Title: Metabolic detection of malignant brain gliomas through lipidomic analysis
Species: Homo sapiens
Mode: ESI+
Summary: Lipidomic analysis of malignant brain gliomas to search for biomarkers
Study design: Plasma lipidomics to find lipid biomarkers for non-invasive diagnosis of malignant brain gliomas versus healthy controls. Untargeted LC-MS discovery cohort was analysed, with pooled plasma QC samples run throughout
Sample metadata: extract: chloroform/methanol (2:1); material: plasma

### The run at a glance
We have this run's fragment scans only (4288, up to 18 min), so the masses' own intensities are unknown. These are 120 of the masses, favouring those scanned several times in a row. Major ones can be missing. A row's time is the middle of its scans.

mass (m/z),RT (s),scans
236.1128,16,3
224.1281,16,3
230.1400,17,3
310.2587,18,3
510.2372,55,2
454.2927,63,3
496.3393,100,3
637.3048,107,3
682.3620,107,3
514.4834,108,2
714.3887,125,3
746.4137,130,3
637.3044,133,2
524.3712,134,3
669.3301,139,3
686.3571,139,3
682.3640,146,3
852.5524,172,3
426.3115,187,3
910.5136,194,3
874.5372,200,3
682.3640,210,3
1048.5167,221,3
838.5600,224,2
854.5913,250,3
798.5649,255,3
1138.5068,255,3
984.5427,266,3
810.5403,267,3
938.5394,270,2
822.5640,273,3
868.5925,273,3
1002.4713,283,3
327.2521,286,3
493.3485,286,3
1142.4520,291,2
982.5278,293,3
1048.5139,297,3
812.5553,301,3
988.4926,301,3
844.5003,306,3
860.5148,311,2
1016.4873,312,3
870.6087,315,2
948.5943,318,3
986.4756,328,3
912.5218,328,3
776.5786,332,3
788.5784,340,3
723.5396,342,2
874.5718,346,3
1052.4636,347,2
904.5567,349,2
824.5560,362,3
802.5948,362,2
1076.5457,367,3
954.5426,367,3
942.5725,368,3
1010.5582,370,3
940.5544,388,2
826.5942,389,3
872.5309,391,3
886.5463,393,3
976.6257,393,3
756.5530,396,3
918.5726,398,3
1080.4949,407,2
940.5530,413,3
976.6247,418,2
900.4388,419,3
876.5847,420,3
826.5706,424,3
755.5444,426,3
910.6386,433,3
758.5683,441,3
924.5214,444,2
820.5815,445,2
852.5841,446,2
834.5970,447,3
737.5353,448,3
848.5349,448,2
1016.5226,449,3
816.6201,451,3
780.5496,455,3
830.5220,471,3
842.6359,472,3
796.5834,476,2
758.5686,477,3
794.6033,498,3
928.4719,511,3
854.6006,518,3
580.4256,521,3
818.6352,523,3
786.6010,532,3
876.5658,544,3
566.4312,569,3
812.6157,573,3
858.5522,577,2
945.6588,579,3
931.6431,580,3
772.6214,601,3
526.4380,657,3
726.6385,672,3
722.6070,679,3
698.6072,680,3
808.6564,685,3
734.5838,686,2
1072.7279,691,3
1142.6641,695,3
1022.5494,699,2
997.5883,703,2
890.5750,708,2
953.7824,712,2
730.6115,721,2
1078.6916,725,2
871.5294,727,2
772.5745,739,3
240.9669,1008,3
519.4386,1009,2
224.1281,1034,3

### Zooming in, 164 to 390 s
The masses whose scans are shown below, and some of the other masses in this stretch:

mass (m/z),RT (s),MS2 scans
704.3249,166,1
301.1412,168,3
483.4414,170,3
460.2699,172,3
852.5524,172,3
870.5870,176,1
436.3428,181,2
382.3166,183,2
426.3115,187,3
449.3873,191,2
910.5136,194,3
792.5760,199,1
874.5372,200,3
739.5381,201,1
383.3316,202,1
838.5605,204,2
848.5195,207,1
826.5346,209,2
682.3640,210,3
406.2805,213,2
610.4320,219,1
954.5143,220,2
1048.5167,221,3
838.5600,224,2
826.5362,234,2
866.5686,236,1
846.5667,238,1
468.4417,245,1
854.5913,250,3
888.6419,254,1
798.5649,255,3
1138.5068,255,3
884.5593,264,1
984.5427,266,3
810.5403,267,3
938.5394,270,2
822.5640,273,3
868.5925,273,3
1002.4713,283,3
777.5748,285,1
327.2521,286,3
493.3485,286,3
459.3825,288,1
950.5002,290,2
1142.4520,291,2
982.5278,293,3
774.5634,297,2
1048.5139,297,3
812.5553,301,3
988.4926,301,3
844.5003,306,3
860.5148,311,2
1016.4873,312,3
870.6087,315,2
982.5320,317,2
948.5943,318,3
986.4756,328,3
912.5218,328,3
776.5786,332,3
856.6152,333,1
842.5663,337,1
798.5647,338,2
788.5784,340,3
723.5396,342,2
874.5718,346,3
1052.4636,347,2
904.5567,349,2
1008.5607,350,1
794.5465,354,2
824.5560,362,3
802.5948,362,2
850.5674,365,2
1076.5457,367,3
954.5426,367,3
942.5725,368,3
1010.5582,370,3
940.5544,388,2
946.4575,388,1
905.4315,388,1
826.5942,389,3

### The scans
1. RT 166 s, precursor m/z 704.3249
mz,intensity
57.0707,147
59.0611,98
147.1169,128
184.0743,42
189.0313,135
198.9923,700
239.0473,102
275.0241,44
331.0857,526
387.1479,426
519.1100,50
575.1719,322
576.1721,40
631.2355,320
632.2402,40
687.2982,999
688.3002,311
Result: Formula only (level 4): ion C38H44F2N5O6+; adduct uncertain.
Assigned peaks: 57.0707 C4H9+ | 59.0611 C2H7N2+ | 147.1169 C11H15+ | 519.1100 C26H17F2N4O6+ loss of C12H27N | 575.1719 C30H25F2N4O6+ loss of C8H19N | 576.1721 C29H24F2N5O6+ loss of C9H20 | 631.2355 C34H33F2N4O6+ loss of C4H11N | 687.2982 C38H41F2N4O6+ loss of NH3

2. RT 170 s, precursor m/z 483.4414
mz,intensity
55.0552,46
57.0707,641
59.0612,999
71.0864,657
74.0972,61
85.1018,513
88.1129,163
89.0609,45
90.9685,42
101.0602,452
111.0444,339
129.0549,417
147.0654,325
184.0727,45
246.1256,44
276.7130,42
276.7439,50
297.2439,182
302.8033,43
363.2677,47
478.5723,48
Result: Ion C30H59O4+, likely [M+H]+ of C30H58O4; structure open. Likely class: Fatty Acyls. A better scan would help confirm this.
Candidates for C30H58O4 [M+H]+, with the chance of each: bis(10-methylundecyl) hexanedioate, CC(C)CCCCCCCCCOC(=O)CCCCC(=O)OCCCCCCCCCC(C)C, p=0.19 | didodecyl hexanedioate, CCCCCCCCCCCCOC(=O)CCCCC(=O)OCCCCCCCCCCCC, p=0.07 | bis(2-ethyldecyl) hexanedioate, CCCCCCCCC(CC)COC(=O)CCCCC(=O)OCC(CC)CCCCCCCC, p=0.04 | bis(2-butyloctyl) hexanedioate, CCCCCCC(CCCC)COC(=O)CCCCC(=O)OCC(CCCC)CCCCCC, p=0.04 | none of these, p=0.66
Assigned peaks: 55.0552 C4H7+ | 57.0707 C4H9+ | 71.0864 C5H11+ | 85.1018 C6H13+ | 101.0602 C5H9O2+ | 111.0444 C6H7O2+ | 129.0549 C6H9O3+ | 147.0654 C6H11O4+ | 297.2439 C18H33O3+ loss of C12H26O

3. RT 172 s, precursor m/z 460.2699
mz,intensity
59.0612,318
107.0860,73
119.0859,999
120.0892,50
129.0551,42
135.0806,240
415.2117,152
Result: Neutral losses: C2H7N to 415.2117. Fragments with one fitting formula: 119.0859 C9H11+, 107.0860 C8H11+, 59.0612 C2H7N2+. Ranked ion formulas (unconfirmed): C27H34N5O2+, score 0.14. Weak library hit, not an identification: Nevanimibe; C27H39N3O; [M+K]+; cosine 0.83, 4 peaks.

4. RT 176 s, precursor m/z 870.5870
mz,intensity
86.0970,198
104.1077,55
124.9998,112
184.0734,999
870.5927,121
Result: Fragments with one fitting formula: 104.1077 C5H14NO+, 86.0970 C5H12N+.

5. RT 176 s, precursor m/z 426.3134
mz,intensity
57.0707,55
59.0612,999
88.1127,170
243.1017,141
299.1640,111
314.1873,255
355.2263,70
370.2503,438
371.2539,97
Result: Neutral losses: C4H8 to 370.2503. Fragments with one fitting formula: 88.1127 C5H14N+, 59.0612 C2H7N2+, 57.0707 C4H9+.

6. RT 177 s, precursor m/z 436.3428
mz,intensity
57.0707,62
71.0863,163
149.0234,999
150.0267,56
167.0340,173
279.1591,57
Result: Ion C26H46NO4+, likely [M+NH4]+ of C26H42O4; structure open. Likely class: Benzene and substituted derivatives.
Candidates for C26H42O4 [M+NH4]+, with the chance of each: Dinonyl phthalate, CCCCCCCCCOC(=O)c1ccccc1C(=O)OCCCCCCCCC, p=0.11 | Octyl decyl phthalate, CCCCCCCCCCOC(=O)c1ccccc1C(=O)OCCCCCCCC, p=0.05 | 1-O-heptyl 2-O-undecyl benzene-1,2-dicarboxylate, CCCCCCCCCCCOC(=O)c1ccccc1C(=O)OCCCCCCC, p=0.04 | bis(2-ethylheptyl) benzene-1,2-dicarboxylate, CCCCCC(CC)COC(=O)c1ccccc1C(=O)OCC(CC)CCCCC, p=0.03 | none of these, p=0.77
Assigned peaks: 57.0707 C4H9+ | 71.0863 C5H11+ | 149.0234 C8H5O3+ | 167.0340 C8H7O4+ | 279.1591 C16H23O4+ loss of C10H23N

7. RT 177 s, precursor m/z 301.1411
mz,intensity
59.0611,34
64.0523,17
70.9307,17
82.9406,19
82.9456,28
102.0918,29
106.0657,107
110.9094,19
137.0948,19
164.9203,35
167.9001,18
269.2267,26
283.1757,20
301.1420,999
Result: Fragments with one fitting formula: 106.0657 C7H8N+, 59.0611 C2H7N2+.

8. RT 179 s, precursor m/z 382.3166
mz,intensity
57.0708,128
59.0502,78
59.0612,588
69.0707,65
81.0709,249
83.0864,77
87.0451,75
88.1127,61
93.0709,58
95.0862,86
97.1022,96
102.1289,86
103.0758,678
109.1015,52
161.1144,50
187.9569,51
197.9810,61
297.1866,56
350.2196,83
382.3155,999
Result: Fragments with one fitting formula: 109.1015 C8H13+, 102.1289 C6H16N+, 97.1022 C7H13+, 95.0862 C7H11+, 93.0709 C7H9+, 88.1127 C5H14N+, 87.0451 C4H7O2+, 83.0864 C6H11+, 81.0709 C6H9+, 69.0707 C5H9+, 59.0612 C2H7N2+, 59.0502 C3H7O+, 57.0708 C4H9+. Ranked ion formulas (unconfirmed): C20H40N5O2+, score 0.35.

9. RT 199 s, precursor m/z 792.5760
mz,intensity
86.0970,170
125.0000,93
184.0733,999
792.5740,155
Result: Lipid PC 34:1;O2 (C42H82NO10P, [M+H]+); chains and positions are not fixed.
Assigned peaks: 86.0970 C5H12N+ | 125.0000 C2H6O4P+ | 792.5740 precursor

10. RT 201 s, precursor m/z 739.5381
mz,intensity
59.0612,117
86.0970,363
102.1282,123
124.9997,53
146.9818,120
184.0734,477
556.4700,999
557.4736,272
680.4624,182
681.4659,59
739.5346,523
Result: Ion C39H77N2NaO7P+, likely [M+Na]+ of C39H77N2O7P; structure open. Likely class: Sphingolipids.
Assigned peaks: 59.0612 C2H7N2+ | 86.0970 C5H12N+ | 102.1282 C6H16N+ | 146.9818 C2H5NaO4P+ | 680.4624 C36H68NNaO7P+ loss of C3H9N | 739.5346 precursor

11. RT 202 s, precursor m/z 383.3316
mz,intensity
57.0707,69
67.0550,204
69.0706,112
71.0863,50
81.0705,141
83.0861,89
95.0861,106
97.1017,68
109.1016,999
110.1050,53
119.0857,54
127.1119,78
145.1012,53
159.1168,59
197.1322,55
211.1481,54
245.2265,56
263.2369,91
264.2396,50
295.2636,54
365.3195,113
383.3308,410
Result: Ion formula C27H43O+; adduct and structure open. Likely class: Steroids and steroid derivatives.
Assigned peaks: 57.0707 C4H9+ | 67.0550 C5H7+ | 69.0706 C5H9+ | 71.0863 C5H11+ | 81.0705 C6H9+ | 83.0861 C6H11+ | 95.0861 C7H11+ | 97.1017 C7H13+ | 109.1016 C8H13+ | 119.0857 C9H11+ | 127.1119 C8H15O+ | 145.1012 C11H13+ | 159.1168 C12H15+ | 197.1322 C15H17+ loss of C12H26O | 211.1481 C16H19+ loss of C11H24O | 245.2265 C18H29+ loss of C9H14O | 263.2369 C18H31O+ loss of C9H12 | 365.3195 C27H41+ loss of H2O | 383.3308 precursor

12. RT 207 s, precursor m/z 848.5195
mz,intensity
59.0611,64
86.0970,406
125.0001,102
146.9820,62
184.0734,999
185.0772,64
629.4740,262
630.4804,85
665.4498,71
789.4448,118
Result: Ion formula C48H76NNaO8P+; adduct and structure open. Likely class: Glycerophospholipids. Another ion of the same compound would help confirm this.
Assigned peaks: 86.0970 C5H12N+ | 146.9820 C2H5NaO4P+ | 789.4448 C45H67NaO8P+ loss of C3H9N

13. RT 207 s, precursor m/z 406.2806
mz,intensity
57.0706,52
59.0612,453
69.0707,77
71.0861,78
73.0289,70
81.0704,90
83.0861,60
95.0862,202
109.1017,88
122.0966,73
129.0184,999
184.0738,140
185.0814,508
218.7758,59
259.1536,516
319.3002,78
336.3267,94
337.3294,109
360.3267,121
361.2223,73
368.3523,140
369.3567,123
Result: Ion C20H40NO7+, likely [M+NH4]+ of C20H36O7; structure open. Likely class: Carboxylic acids and derivatives.
Candidates for C20H36O7 [M+NH4]+, with the chance of each: CCCCCCOC(=O)C(O)(CC(=O)OCCCC)CC(=O)OCCCC, p=0.05 | tributyl 2-ethoxypropane-1,2,3-tricarboxylate, CCCCOC(=O)CC(CC(=O)OCCCC)(OCC)C(=O)OCCCC, p=0.05 | none of these, p=0.90
Assigned peaks: 57.0706 C4H9+ | 69.0707 C5H9+ | 71.0861 C5H11+ | 73.0289 C3H5O2+ | 81.0704 C6H9+ | 83.0861 C6H11+ | 95.0862 C7H11+ | 109.1017 C8H13+ | 129.0184 C5H5O4+ | 185.0814 C9H13O4+ | 259.1536 C13H23O5+ loss of C7H17NO2 | 361.2223 C18H33O7+ loss of C2H7N

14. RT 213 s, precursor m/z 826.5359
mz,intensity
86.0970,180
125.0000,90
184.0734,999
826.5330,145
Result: PC 40:10, C48H76NO8P, [M+H]+; phosphatidylcholine by its class-specific fragments.
Assigned peaks: 86.0970 C5H12N+ | 125.0000 C2H6O4P+ | 826.5330 precursor

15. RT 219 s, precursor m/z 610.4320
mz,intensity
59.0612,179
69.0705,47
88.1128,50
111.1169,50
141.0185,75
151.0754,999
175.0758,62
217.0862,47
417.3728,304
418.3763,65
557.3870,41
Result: Ion C34H60NO8+, likely [M+NH4]+ of C34H56O8; structure open. Likely class: Prenol lipids.
Candidates for C34H56O8 [M+NH4]+, with the chance of each: Cc1c(OC2OC(C(=O)O)C(O)C(O)C2O)cc2c(c1C)OC(C)(CCCC(C)CCCC(C)CCCC(C)C)CC2 (in silico), p=0.11 | none of these, p=0.89
Assigned peaks: 69.0705 C5H9+ | 111.1169 C8H15+ | 141.0185 C6H5O4+ | 151.0754 C9H11O2+ | 175.0758 C11H11O2+ | 217.0862 C13H13O3+ | 417.3728 C28H49O2+ loss of C6H11NO6 | 557.3870 C34H53O6+ loss of 2 H2O + NH3

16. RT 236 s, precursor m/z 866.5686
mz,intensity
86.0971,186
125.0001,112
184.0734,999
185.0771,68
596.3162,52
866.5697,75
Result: The ion is best explained as C51H81NO8P+.
Assigned peaks: 86.0971 C5H12N+ | 125.0001 C2H6O4P+ | 596.3162 C34H47NO6P+ | 866.5697 precursor

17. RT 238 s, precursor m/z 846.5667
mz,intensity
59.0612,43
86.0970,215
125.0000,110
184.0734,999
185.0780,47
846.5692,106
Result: Tentatively the lipid PC 40:7;O2 (C48H82NO10P, [M+H-H2O]+).
Assigned peaks: 86.0970 C5H12N+ | 125.0000 C2H6O4P+ | 846.5692 precursor

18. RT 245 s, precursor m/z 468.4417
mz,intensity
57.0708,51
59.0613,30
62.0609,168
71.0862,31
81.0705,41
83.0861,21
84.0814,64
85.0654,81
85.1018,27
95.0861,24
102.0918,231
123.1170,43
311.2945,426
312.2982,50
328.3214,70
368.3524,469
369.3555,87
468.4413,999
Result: Ion C29H58NO3+, likely [M+H]+ of C29H57NO3; structure open.
Candidates for C29H57NO3 [M+H]+, with the chance of each: CCCCCCCCCCCCCCCCCC(=O)OCCN1C(C)(C)CC(O)CC1(C)C, p=0.49 | none of these, p=0.51
Assigned peaks: 57.0708 C4H9+ | 62.0609 C2H8NO+ | 71.0862 C5H11+ | 81.0705 C6H9+ | 83.0861 C6H11+ | 84.0814 C5H10N+ | 85.0654 C5H9O+ | 85.1018 C6H13+ | 95.0861 C7H11+ | 102.0918 C5H12NO+ | 123.1170 C9H15+ | 311.2945 C20H39O2+ loss of C9H19NO | 328.3214 C20H42NO2+ loss of C9H16O | 368.3524 C23H46NO2+ loss of C6H12O | 468.4413 precursor

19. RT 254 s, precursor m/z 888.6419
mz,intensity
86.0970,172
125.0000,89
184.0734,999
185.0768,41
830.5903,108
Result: Lipid: PC 44:7 (C52H90NO8P, [M+H]+).
Assigned peaks: 86.0970 C5H12N+ | 125.0000 C2H6O4P+ | 830.5903 C49H83O8P+•

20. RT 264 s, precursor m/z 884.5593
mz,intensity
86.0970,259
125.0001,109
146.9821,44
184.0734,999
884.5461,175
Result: Best ion formula, uncertain: C45H84NNaO12P+. Another ion of the same compound would help confirm this.
Assigned peaks: 86.0970 C5H12N+ | 146.9821 C2H5NaO4P+

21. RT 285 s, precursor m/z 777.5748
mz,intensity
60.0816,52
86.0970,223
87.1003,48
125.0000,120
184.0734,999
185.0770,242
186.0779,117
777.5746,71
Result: Fragments with one fitting formula: 86.0970 C5H12N+, 60.0816 C3H10N+.

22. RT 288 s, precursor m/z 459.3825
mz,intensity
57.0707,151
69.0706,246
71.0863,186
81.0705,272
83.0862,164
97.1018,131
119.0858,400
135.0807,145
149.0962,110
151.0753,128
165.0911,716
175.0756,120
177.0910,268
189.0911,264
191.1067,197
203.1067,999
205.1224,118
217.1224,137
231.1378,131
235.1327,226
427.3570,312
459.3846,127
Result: Ion formula C30H51O3+; adduct and structure open.
Assigned peaks: 57.0707 C4H9+ | 69.0706 C5H9+ | 71.0863 C5H11+ | 81.0705 C6H9+ | 83.0862 C6H11+ | 97.1018 C7H13+ | 119.0858 C9H11+ | 135.0807 C9H11O+ | 149.0962 C10H13O+ | 151.0753 C9H11O2+ | 165.0911 C10H13O2+ | 175.0756 C11H11O2+ | 177.0910 C11H13O2+ | 189.0911 C12H13O2+ | 191.1067 C12H15O2+ | 203.1067 C13H15O2+ | 205.1224 C13H17O2+ | 217.1224 C14H17O2+ | 231.1378 C15H19O2+ | 235.1327 C14H19O3+ | 427.3570 C29H47O2+ loss of CH4O | 459.3846 precursor

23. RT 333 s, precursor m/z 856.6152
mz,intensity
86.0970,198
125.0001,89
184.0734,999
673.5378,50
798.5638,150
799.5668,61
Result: Best ion formula, uncertain: C49H88NNaO7P+. Another ion of the same compound would help confirm this.
Assigned peaks: 86.0970 C5H12N+

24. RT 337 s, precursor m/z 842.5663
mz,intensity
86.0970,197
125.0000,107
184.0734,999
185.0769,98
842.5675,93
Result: The ion is best explained as C49H81NO8P+.
Assigned peaks: 86.0970 C5H12N+ | 125.0000 C2H6O4P+ | 842.5675 precursor

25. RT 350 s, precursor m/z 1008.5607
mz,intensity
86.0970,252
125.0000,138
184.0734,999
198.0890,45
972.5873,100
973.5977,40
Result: Neutral losses: HCl to 972.5873. Fragments with one fitting formula: 86.0970 C5H12N+.

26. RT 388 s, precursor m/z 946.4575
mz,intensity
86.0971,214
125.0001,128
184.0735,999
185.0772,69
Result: Tentatively CCCCCCCCCCCCCCCCCC(=O)OCC(COP(=O)([O-])OCC[N+](C)(C)C)OC(=O)CCCCCCCC(Br)C(Br)CCCCCCCC or a related isomer (C44H86Br2NO8P, [M+H]+).
Assigned peaks: 86.0971 C5H12N+ | 125.0001 C2H6O4P+

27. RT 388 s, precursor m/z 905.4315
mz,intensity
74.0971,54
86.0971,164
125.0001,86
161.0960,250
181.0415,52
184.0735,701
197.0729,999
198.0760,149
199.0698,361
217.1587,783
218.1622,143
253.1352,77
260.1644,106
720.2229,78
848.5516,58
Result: Fragments with one fitting formula: 86.0971 C5H12N+, 74.0971 C4H12N+.

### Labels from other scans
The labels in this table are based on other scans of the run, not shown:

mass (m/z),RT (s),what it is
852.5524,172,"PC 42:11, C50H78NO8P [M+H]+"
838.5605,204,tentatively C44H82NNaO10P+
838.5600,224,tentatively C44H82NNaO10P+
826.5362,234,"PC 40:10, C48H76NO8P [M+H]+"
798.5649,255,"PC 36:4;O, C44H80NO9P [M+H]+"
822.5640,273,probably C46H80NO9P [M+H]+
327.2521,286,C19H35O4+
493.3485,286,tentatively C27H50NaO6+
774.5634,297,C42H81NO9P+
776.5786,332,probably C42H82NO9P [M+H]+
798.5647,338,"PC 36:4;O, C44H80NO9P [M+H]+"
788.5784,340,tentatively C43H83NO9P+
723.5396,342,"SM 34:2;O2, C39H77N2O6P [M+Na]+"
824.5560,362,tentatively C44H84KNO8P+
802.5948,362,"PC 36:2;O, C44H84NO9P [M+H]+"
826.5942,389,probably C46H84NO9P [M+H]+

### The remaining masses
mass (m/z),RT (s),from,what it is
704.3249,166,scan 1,C38H44F2N5O6+
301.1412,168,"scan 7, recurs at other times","no label (perhaps background, or a peak's tail)"
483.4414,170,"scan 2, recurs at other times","probably C30H58O4 [M+H]+ (perhaps background, or a peak's tail)"
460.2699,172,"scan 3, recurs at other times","no label (perhaps background, or a peak's tail)"
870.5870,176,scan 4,no label
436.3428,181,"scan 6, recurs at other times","probably C26H42O4 [M+NH4]+ (perhaps background, or a peak's tail)"
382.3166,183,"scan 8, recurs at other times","no label (perhaps background, or a peak's tail)"
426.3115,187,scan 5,no label
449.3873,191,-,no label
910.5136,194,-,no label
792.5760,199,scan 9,"PC 34:1;O2, C42H82NO10P [M+H]+"
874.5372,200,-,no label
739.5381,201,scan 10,probably C39H77N2O7P [M+Na]+
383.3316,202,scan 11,C27H43O+
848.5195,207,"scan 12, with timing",probably [M+Na]+ of the molecule that gives 826.5346 (PC 40:10)
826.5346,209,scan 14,"PC 40:10, C48H76NO8P [M+H]+"
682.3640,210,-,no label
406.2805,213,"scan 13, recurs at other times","probably C20H36O7 [M+NH4]+ (perhaps background, or a peak's tail)"
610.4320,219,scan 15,probably C34H56O8 [M+NH4]+
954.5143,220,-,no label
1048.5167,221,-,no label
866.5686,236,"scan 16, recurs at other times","C51H81NO8P+ (perhaps background, or a peak's tail)"
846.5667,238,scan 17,"tentatively PC 40:7;O2, C48H82NO10P [M+H-H2O]+"
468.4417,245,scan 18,probably C29H57NO3 [M+H]+
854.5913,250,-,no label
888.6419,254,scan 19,"PC 44:7, C52H90NO8P [M+H]+"
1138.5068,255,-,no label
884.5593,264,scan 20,tentatively C45H84NNaO12P+
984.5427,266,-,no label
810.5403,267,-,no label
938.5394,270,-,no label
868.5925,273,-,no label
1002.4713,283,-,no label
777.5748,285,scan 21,no label
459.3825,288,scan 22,C30H51O3+
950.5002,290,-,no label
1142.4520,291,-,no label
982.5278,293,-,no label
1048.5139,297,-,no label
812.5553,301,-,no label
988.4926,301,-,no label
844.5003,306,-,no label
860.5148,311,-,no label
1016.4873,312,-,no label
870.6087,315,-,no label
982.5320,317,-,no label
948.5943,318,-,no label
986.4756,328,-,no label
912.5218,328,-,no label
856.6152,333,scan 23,tentatively C49H88NNaO7P+
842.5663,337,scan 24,C49H81NO8P+
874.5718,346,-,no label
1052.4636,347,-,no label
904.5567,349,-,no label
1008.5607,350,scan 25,no label
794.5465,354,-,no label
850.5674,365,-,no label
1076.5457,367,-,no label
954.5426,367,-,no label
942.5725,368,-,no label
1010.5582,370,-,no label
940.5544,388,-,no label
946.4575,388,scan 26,"tentatively CCCCCCCCCCCCCCCCCC(=O)OCC(COP(=O)([O-])OCC[N+](C)(C)C)OC(=O)CCCCCCCC(Br)C(Br)CCCCCCCC or an isomer, C44H86Br2NO8P [M+H]+"
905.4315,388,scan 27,no label

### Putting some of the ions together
- At 209 s, 2 masses probably come from one molecule, PC 40:10 (C48H76NO8P): 826.5346 [M+H]+ and 848.5195 [M+Na]+.